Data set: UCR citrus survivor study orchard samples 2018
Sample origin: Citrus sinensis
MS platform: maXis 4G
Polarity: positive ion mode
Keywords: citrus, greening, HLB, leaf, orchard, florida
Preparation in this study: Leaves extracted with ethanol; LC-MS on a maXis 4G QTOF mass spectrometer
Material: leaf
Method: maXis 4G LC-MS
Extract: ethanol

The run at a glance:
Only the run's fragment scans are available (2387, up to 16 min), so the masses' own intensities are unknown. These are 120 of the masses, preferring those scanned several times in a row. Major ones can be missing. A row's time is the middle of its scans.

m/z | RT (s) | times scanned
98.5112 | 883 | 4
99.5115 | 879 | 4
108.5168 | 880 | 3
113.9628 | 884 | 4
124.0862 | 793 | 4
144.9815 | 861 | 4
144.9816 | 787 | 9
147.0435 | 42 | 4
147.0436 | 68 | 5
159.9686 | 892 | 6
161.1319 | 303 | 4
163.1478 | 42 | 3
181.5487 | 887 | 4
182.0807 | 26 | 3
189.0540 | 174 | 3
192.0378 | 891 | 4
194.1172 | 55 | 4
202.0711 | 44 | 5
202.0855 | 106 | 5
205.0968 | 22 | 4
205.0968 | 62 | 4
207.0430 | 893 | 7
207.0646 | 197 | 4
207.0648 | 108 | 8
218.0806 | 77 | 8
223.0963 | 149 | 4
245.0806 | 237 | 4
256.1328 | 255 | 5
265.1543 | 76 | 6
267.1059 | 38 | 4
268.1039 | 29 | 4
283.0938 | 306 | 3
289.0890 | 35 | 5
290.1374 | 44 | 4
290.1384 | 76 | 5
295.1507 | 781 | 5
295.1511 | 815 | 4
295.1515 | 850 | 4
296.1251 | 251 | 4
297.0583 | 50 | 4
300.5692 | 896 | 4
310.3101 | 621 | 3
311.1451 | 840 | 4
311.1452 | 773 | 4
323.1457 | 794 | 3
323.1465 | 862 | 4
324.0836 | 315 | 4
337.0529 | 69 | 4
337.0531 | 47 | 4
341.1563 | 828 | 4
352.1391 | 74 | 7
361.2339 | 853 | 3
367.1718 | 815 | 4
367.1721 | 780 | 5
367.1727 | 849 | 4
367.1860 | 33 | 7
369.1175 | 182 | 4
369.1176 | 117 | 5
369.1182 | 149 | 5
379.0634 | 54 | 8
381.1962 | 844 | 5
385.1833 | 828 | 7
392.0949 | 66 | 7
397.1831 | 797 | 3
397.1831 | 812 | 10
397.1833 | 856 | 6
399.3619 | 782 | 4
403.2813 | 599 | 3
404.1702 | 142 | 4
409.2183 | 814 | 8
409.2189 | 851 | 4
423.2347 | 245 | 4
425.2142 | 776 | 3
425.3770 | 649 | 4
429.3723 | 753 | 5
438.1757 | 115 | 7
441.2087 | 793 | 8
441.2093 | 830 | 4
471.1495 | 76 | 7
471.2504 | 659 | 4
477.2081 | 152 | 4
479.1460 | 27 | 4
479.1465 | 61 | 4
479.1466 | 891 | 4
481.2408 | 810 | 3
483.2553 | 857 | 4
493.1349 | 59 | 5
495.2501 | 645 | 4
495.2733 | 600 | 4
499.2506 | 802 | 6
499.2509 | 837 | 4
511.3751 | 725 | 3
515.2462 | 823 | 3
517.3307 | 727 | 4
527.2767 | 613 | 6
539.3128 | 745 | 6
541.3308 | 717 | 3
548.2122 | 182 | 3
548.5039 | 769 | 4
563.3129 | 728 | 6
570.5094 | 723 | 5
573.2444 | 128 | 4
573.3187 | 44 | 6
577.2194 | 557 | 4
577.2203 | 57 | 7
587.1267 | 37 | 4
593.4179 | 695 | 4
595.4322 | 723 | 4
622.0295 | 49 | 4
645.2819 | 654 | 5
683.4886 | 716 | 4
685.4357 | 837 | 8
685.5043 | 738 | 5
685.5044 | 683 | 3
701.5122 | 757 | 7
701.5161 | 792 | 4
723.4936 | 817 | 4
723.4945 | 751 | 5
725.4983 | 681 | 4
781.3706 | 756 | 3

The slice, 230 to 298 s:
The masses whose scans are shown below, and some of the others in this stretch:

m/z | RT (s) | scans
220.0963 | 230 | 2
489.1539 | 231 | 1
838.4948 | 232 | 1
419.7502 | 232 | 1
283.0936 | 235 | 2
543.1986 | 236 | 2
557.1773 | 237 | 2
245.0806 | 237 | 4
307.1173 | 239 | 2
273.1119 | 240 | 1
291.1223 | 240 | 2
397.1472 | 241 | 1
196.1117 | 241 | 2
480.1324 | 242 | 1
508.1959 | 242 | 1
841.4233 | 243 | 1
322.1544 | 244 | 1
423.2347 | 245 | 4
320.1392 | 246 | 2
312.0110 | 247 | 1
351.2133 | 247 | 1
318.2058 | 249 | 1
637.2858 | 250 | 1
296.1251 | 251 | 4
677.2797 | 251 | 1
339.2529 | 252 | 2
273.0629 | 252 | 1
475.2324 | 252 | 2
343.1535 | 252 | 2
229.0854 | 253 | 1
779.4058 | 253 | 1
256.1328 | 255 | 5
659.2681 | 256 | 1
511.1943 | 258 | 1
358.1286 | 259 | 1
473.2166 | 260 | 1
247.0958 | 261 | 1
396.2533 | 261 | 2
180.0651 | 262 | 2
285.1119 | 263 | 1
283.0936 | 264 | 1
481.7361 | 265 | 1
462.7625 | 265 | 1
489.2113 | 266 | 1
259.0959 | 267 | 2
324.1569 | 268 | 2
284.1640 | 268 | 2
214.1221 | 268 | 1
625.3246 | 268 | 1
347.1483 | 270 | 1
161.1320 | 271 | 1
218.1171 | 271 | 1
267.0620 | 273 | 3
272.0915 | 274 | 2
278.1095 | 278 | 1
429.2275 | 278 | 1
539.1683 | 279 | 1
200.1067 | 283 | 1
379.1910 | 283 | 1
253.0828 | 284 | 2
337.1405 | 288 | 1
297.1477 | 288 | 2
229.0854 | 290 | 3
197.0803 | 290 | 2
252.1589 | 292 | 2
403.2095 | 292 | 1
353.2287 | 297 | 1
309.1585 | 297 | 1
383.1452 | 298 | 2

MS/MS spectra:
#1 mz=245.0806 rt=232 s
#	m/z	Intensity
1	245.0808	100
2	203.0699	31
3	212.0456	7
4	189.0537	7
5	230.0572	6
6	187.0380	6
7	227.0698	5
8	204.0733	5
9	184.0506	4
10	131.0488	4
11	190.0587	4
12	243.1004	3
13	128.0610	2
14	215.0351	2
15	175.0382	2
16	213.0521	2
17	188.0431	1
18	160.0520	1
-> Likely formula C14H12O4 ([M+H]+, ion C14H13O4+). Estimated probability 0.97.
Ranked candidates for C14H12O4 [M+H]+: 7-methoxy-8-[(E)-3-oxobut-1-enyl]chromen-2-one, COc1ccc2ccc(=O)oc2c1C=CC(C)=O: 0.12; Suberenone, COc1cc2oc(=O)ccc2cc1C=CC(C)=O: 0.07; none of these: 0.81
Peak formulas, by exact mass: 131.0488 C9H7O+; 175.0382 C10H7O3+; 184.0506 C12H8O2+•; 187.0380 C11H7O3+; 189.0537 C11H9O3+; 203.0699 C12H11O3+; 212.0456 C13H8O3+•; 227.0698 C14H11O3+; 245.0808 C14H13O4+ precursor

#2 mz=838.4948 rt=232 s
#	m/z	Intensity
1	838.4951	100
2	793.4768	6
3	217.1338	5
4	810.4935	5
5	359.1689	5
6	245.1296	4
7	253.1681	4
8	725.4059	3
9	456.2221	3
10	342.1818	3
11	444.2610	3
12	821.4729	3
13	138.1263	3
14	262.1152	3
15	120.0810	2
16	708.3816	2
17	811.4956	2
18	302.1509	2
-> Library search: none. No formula scored well.

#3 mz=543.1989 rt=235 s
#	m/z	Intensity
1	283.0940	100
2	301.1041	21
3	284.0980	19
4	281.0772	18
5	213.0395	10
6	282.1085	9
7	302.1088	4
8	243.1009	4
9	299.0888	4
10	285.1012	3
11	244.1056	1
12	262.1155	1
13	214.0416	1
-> The ion is C30H32NaO8+. Estimated probability 0.94.
Peak formulas, by exact mass: 281.0772 C15H14NaO4+; 283.0940 C17H15O4+; 301.1041 C15H18NaO5+

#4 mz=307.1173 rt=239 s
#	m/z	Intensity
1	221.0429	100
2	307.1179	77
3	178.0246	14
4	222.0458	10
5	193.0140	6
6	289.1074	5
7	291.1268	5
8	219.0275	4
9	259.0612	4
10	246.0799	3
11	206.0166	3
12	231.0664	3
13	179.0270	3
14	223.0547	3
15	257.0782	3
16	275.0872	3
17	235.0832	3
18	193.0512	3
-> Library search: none. Candidate ion formulas, none certain: C16H19O6+, score 0.87. If right, neutral C16H18O6, [M+H]+.

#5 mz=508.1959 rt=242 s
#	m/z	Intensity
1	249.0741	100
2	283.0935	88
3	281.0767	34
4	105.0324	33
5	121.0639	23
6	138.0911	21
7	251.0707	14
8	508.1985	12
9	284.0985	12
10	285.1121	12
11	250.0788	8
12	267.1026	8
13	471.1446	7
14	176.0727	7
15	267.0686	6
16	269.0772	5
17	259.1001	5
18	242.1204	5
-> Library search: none. No formula scored well. By mass alone: 138.0911 C8H12NO+, 121.0639 C8H9O+.

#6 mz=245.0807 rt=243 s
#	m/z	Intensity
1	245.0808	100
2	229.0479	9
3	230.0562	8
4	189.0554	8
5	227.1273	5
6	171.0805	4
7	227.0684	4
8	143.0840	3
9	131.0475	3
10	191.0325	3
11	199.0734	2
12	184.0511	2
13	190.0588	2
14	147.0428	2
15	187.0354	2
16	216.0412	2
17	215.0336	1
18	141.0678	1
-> Likely formula C14H12O4 ([M+H]+, ion C14H13O4+). Estimated probability 0.95.
Peak formulas, by exact mass: 131.0475 C9H7O+; 143.0840 C11H11+; 147.0428 C9H7O2+; 171.0805 C12H11O+; 184.0511 C12H8O2+•; 191.0325 C10H7O4+; 199.0734 C13H11O2+; 215.0336 C12H7O4+; 216.0412 C12H8O4+•; 227.0684 C14H11O3+; 229.0479 C13H9O4+; 230.0562 C13H10O4+•; 245.0808 C14H13O4+ precursor

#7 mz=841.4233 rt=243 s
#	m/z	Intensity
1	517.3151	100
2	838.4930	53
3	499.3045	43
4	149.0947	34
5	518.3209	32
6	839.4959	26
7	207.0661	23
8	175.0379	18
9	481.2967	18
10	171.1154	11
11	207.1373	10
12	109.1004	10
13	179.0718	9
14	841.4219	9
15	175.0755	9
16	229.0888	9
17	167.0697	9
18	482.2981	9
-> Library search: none. No formula scored well. Mass differences fit C12H20O10 to 517.3151. By mass alone: 171.1154 C13H15+, 167.0697 C9H11O3+, 109.1004 C8H13+.

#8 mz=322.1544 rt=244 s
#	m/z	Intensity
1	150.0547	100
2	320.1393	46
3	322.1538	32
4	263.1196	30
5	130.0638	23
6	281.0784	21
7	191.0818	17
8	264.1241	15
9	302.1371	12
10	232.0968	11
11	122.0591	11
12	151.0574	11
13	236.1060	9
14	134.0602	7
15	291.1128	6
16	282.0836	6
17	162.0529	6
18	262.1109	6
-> Likely formula C19H19N3O2 ([M+H]+, ion C19H20N3O2+). A better scan would help confirm this. Estimated probability 0.78.
Peak formulas, by exact mass: 122.0591 C7H8NO+; 130.0638 C9H8N+; 134.0602 C8H8NO+; 150.0547 C8H8NO2+; 236.1060 C16H14NO+; 322.1538 C19H20N3O2+ precursor

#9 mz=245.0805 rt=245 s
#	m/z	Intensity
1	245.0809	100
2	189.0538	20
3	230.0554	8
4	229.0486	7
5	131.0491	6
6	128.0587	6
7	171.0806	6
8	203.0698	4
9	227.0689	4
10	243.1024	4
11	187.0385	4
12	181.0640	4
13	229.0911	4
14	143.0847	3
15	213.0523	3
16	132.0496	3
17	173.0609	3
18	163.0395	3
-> The ion is C14H13O4+. Estimated probability 0.99.
Ranked candidates for C14H12O4 [M+H]+: 3'-Hydroxyxanthyletin, CC1(C)Oc2cc3oc(=O)ccc3cc2C=C1O: 0.06; 3-hydroxy-8,8-dimethylpyrano[2,3-f]chromen-2-one, CC1(C)C=Cc2c(ccc3cc(O)c(=O)oc23)O1: 0.06; 3-Hydroxyxanthyletin, CC1(C)C=Cc2cc3cc(O)c(=O)oc3cc2O1: 0.05; none of these: 0.83
Peak formulas, by exact mass: 131.0491 C9H7O+; 143.0847 C11H11+; 181.0640 C13H9O+; 187.0385 C11H7O3+; 189.0538 C11H9O3+; 203.0698 C12H11O3+; 227.0689 C14H11O3+; 229.0486 C13H9O4+; 230.0554 C13H10O4+•; 245.0809 C14H13O4+ precursor

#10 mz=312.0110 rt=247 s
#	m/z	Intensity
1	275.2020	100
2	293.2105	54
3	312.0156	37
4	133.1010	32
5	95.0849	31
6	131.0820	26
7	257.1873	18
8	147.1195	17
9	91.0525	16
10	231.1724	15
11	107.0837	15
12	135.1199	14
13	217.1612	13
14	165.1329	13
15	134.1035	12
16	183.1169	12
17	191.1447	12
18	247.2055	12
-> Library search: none. No formula scored well. By mass alone: 95.0849 C7H11+.

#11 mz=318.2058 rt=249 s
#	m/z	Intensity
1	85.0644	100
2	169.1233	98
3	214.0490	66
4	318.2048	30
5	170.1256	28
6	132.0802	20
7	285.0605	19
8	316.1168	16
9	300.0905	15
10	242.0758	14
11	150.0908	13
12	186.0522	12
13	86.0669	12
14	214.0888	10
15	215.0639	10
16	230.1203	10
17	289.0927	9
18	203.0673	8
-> Best ion formula, uncertain: C19H28NO3+.

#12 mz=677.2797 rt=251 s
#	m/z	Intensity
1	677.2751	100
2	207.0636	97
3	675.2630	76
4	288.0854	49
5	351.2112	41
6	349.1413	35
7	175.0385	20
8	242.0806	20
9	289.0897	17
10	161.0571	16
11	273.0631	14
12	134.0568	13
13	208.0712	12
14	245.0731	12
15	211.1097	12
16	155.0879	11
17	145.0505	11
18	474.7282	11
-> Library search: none. Candidate ion formulas, none certain: C35H41N4O10+, score 0.10. By mass alone: 145.0505 C7H5N4+.

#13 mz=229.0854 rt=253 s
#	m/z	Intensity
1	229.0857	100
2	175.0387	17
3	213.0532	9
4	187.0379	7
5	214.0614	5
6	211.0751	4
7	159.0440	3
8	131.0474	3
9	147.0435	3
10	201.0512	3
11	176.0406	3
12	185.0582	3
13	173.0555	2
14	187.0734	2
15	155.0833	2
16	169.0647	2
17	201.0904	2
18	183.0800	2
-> Likely formula C14H12O3 ([M+H]+, ion C14H13O3+). Estimated probability 0.96.
Ranked candidates for C14H12O3 [M+H]+: Seselin, CC1(C)C=Cc2c(ccc3ccc(=O)oc23)O1: 0.10; Xanthyletin, CC1(C)C=Cc2cc3ccc(=O)oc3cc2O1: 0.10; none of these: 0.80
Peak formulas, by exact mass: 147.0435 C9H7O2+; 159.0440 C10H7O2+; 169.0647 C12H9O+; 175.0387 C10H7O3+; 183.0800 C13H11O+; 185.0582 C12H9O2+; 187.0379 C11H7O3+; 187.0734 C12H11O2+; 201.0904 C13H13O2+; 211.0751 C14H11O2+; 213.0532 C13H9O3+; 214.0614 C13H10O3+•; 229.0857 C14H13O3+ precursor

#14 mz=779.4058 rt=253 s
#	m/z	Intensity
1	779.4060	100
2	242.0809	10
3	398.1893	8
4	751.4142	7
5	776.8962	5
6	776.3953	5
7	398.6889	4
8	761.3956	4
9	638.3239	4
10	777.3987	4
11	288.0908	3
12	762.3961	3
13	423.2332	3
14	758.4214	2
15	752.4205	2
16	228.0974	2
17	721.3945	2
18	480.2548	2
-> Best ion formula, uncertain: C37H56N8NaO9+. Another ion of the same compound would help confirm this. Estimated probability 0.68.
Peak formulas, by exact mass: 242.0809 C15H11N2Na+•; 638.3239 C30H45N7NaO7+; 721.3945 C35H54N8NaO7+

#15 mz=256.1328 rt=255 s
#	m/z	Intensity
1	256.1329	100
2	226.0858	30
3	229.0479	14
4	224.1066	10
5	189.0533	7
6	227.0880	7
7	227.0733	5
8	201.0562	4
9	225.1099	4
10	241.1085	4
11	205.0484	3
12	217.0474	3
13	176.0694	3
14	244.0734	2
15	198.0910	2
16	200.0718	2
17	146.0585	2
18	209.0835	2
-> The ion is C16H18NO2+. Estimated probability 0.93.
Peak formulas, by exact mass: 146.0585 C9H8NO+; 176.0694 C10H10NO2+; 198.0910 C13H12NO+; 224.1066 C15H14NO+; 226.0858 C14H12NO2+; 241.1085 C15H15NO2+•; 256.1329 C16H18NO2+ precursor

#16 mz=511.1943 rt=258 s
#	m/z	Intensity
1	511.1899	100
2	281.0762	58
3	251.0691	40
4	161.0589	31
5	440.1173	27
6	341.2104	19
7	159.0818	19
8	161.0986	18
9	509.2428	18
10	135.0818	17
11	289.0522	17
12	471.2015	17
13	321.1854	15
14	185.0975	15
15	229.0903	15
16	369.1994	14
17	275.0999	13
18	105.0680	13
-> Best ion formula, uncertain: C26H32NaO9+. A better scan would help confirm this.

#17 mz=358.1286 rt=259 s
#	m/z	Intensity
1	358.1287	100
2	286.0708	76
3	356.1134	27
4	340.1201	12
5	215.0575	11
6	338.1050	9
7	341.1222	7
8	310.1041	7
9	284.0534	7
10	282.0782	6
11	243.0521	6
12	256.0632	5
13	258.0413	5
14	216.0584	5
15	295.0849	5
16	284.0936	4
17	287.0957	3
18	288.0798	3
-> Best ion formula, uncertain: C19H20NO6+. A better scan would help confirm this.

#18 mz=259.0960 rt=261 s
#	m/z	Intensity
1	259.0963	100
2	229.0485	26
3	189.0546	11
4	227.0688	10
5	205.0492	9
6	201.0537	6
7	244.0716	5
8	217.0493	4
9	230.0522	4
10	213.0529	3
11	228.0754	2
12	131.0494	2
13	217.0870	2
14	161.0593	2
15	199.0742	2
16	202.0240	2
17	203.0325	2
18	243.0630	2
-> Likely formula C15H14O4 ([M+H]+, ion C15H15O4+). Estimated probability 0.90. Class: Coumarins and derivatives.
Ranked candidates for C15H14O4 [M+H]+: Xanthoxyletin, COc1c2c(cc3oc(=O)ccc13)OC(C)(C)C=C2: 0.24; 5-Methoxyseselin, COc1cc2c(c3oc(=O)ccc13)C=CC(C)(C)O2: 0.07; none of these: 0.69
Peak formulas, by exact mass: 161.0593 C10H9O2+; 189.0546 C11H9O3+; 199.0742 C13H11O2+; 201.0537 C12H9O3+; 203.0325 C11H7O4+; 205.0492 C11H9O4+; 213.0529 C13H9O3+; 217.0493 C12H9O4+; 227.0688 C14H11O3+; 229.0485 C13H9O4+; 243.0630 C14H11O4+; 244.0716 C14H12O4+•; 259.0963 C15H15O4+ precursor

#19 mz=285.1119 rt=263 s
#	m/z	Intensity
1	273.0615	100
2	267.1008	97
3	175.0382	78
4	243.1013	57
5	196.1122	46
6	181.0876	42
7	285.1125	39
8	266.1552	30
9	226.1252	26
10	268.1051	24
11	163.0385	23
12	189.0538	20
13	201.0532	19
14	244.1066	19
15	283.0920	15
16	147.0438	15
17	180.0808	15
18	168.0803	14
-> Best ion formula, uncertain: C17H17O4+.

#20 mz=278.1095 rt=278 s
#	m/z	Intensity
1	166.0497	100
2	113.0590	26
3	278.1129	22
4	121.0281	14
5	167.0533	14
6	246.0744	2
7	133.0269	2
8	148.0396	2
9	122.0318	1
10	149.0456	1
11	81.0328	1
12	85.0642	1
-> Best ion formula, uncertain: C15H17O5+. The selected precursor is its M+1 isotope peak.

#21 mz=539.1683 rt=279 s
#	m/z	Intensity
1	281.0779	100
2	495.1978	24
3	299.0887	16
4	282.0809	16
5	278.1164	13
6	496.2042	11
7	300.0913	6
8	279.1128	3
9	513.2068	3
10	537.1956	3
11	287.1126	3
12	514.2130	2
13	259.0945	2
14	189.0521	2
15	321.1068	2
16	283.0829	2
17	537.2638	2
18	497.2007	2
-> The ion is C30H28NaO8+. Estimated probability 0.97.
Peak formulas, by exact mass: 281.0779 C15H14NaO4+

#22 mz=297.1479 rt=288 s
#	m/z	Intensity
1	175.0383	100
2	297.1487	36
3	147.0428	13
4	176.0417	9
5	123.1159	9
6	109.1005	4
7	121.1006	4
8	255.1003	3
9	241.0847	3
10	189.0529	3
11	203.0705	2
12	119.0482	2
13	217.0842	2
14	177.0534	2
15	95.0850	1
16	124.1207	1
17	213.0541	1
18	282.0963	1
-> The ion is C19H21O3+. Estimated probability 1.00.
Peak formulas, by exact mass: 123.1159 C9H15+; 147.0428 C9H7O2+; 175.0383 C10H7O3+; 297.1487 C19H21O3+ precursor

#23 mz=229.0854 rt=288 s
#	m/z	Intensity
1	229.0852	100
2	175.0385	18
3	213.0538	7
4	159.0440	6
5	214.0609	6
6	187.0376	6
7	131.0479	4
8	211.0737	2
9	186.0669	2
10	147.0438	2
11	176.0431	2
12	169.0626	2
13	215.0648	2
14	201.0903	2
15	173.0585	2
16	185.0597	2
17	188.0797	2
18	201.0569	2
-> Likely formula C14H12O3 ([M+H]+, ion C14H13O3+). Estimated probability 0.96.
Ranked candidates for C14H12O3 [M+H]+: Seselin, CC1(C)C=Cc2c(ccc3ccc(=O)oc23)O1: 0.19; Xanthyletin, CC1(C)C=Cc2cc3ccc(=O)oc3cc2O1: 0.11; none of these: 0.70
Peak formulas, by exact mass: 131.0479 C9H7O+; 147.0438 C9H7O2+; 159.0440 C10H7O2+; 173.0585 C11H9O2+; 175.0385 C10H7O3+; 185.0597 C12H9O2+; 186.0669 C12H10O2+•; 187.0376 C11H7O3+; 201.0903 C13H13O2+; 211.0737 C14H11O2+; 213.0538 C13H9O3+; 214.0609 C13H10O3+•; 229.0852 C14H13O3+ precursor

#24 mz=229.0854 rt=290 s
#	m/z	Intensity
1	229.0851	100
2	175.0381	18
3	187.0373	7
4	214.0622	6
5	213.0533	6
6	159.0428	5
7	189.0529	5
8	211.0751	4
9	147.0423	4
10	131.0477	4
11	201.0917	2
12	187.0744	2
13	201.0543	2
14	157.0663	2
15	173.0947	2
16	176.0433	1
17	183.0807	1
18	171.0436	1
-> Likely formula C14H12O3 ([M+H]+, ion C14H13O3+). Estimated probability 0.96.
Ranked candidates for C14H12O3 [M+H]+: Seselin, CC1(C)C=Cc2c(ccc3ccc(=O)oc23)O1: 0.19; Xanthyletin, CC1(C)C=Cc2cc3ccc(=O)oc3cc2O1: 0.11; none of these: 0.70
Peak formulas, by exact mass: 131.0477 C9H7O+; 147.0423 C9H7O2+; 159.0428 C10H7O2+; 171.0436 C11H7O2+; 173.0947 C12H13O+; 175.0381 C10H7O3+; 187.0373 C11H7O3+; 187.0744 C12H11O2+; 189.0529 C11H9O3+; 201.0543 C12H9O3+; 211.0751 C14H11O2+; 213.0533 C13H9O3+; 214.0622 C13H10O3+•; 229.0851 C14H13O3+ precursor

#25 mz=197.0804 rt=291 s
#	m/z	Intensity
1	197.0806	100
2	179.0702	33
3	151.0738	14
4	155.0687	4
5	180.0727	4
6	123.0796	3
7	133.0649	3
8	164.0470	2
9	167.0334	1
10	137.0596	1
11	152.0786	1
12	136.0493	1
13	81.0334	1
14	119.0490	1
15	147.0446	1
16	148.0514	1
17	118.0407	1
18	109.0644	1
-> The ion is C10H13O4+. Estimated probability 1.00. Class: Organooxygen compounds.
Peak formulas, by exact mass: 123.0796 C8H11O+; 133.0649 C9H9O+; 137.0596 C8H9O2+; 151.0738 C9H11O2+; 155.0687 C8H11O3+; 167.0334 C8H7O4+; 179.0702 C10H11O3+; 197.0806 C10H13O4+ precursor

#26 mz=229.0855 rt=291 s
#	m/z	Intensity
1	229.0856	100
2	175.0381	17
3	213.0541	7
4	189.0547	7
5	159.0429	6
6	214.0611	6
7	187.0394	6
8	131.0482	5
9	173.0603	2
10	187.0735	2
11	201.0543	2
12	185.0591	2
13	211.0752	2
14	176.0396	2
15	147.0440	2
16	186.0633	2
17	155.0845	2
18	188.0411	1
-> Likely formula C14H12O3 ([M+H]+, ion C14H13O3+). Estimated probability 0.96.
Ranked candidates for C14H12O3 [M+H]+: Seselin, CC1(C)C=Cc2c(ccc3ccc(=O)oc23)O1: 0.19; Xanthyletin, CC1(C)C=Cc2cc3ccc(=O)oc3cc2O1: 0.11; none of these: 0.70
Peak formulas, by exact mass: 131.0482 C9H7O+; 147.0440 C9H7O2+; 155.0845 C12H11+; 159.0429 C10H7O2+; 175.0381 C10H7O3+; 185.0591 C12H9O2+; 187.0735 C12H11O2+; 201.0543 C12H9O3+; 213.0541 C13H9O3+; 214.0611 C13H10O3+•; 229.0856 C14H13O3+ precursor

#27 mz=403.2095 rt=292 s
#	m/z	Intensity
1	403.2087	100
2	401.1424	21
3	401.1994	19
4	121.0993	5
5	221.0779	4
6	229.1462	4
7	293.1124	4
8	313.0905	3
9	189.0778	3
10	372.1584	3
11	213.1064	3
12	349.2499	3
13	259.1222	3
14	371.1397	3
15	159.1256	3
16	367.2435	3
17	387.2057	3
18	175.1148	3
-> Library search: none. No formula scored well.

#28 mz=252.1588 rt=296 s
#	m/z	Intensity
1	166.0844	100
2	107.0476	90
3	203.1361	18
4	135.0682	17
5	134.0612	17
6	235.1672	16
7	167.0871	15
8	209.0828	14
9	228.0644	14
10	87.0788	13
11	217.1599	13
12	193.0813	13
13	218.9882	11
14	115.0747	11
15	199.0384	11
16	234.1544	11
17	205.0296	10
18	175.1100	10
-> Best ion formula, uncertain: C14H22NO3+. Estimated probability 0.80.
Peak formulas, by exact mass: 107.0476 C7H7O+; 115.0747 C6H11O2+; 166.0844 C9H12NO2+; 175.1100 C12H15O+

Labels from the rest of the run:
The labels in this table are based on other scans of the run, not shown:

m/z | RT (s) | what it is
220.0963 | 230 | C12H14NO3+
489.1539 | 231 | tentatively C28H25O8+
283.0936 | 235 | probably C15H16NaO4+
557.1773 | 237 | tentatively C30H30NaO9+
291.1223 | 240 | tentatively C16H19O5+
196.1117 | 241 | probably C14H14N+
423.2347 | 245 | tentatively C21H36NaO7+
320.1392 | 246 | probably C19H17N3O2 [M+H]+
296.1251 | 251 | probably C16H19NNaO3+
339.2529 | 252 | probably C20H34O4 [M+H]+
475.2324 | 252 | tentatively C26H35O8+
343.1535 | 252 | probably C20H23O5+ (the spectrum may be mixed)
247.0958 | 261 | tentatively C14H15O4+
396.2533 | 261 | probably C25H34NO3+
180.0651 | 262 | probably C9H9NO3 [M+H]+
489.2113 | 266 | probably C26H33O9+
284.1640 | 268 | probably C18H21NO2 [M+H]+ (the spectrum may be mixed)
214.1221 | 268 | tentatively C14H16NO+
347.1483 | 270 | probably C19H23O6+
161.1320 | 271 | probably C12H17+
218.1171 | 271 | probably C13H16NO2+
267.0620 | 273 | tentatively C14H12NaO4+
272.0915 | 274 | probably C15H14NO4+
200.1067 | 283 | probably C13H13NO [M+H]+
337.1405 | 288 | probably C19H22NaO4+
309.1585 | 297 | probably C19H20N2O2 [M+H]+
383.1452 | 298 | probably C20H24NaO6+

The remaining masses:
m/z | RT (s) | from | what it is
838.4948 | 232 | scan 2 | unknown
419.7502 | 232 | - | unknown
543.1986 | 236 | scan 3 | C30H32NaO8+
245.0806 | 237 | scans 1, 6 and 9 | probably C14H12O4 [M+H]+
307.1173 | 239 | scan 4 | unknown
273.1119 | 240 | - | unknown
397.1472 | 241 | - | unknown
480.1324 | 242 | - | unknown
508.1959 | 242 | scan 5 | unknown
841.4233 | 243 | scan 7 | unknown
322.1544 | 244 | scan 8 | probably C19H19N3O2 [M+H]+
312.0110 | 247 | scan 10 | unknown
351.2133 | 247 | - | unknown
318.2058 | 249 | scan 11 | tentatively C19H28NO3+
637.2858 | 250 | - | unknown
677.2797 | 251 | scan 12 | unknown
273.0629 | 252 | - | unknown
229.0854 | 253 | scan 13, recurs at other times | probably C14H12O3 [M+H]+ (perhaps background, or a peak's tail)
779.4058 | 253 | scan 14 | tentatively C37H56N8NaO9+
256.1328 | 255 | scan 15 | C16H18NO2+
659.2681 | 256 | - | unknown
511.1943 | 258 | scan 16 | tentatively C26H32NaO9+
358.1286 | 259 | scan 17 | tentatively C19H20NO6+
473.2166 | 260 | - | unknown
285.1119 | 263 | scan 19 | tentatively C17H17O4+
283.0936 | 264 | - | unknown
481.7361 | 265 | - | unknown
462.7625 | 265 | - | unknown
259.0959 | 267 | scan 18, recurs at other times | probably C15H14O4 [M+H]+ (perhaps background, or a peak's tail)
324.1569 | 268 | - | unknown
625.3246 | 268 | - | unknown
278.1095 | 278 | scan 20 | perhaps an isotope peak of C15H17O5+
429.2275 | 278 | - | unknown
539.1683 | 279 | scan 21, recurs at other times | C30H28NaO8+ (perhaps background, or a peak's tail)
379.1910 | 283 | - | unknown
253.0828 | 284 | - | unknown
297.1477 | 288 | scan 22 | C19H21O3+
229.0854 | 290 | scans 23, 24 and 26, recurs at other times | probably C14H12O3 [M+H]+ (perhaps background, or a peak's tail)
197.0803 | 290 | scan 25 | C10H13O4+
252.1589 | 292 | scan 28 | tentatively C14H22NO3+
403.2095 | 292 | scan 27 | unknown
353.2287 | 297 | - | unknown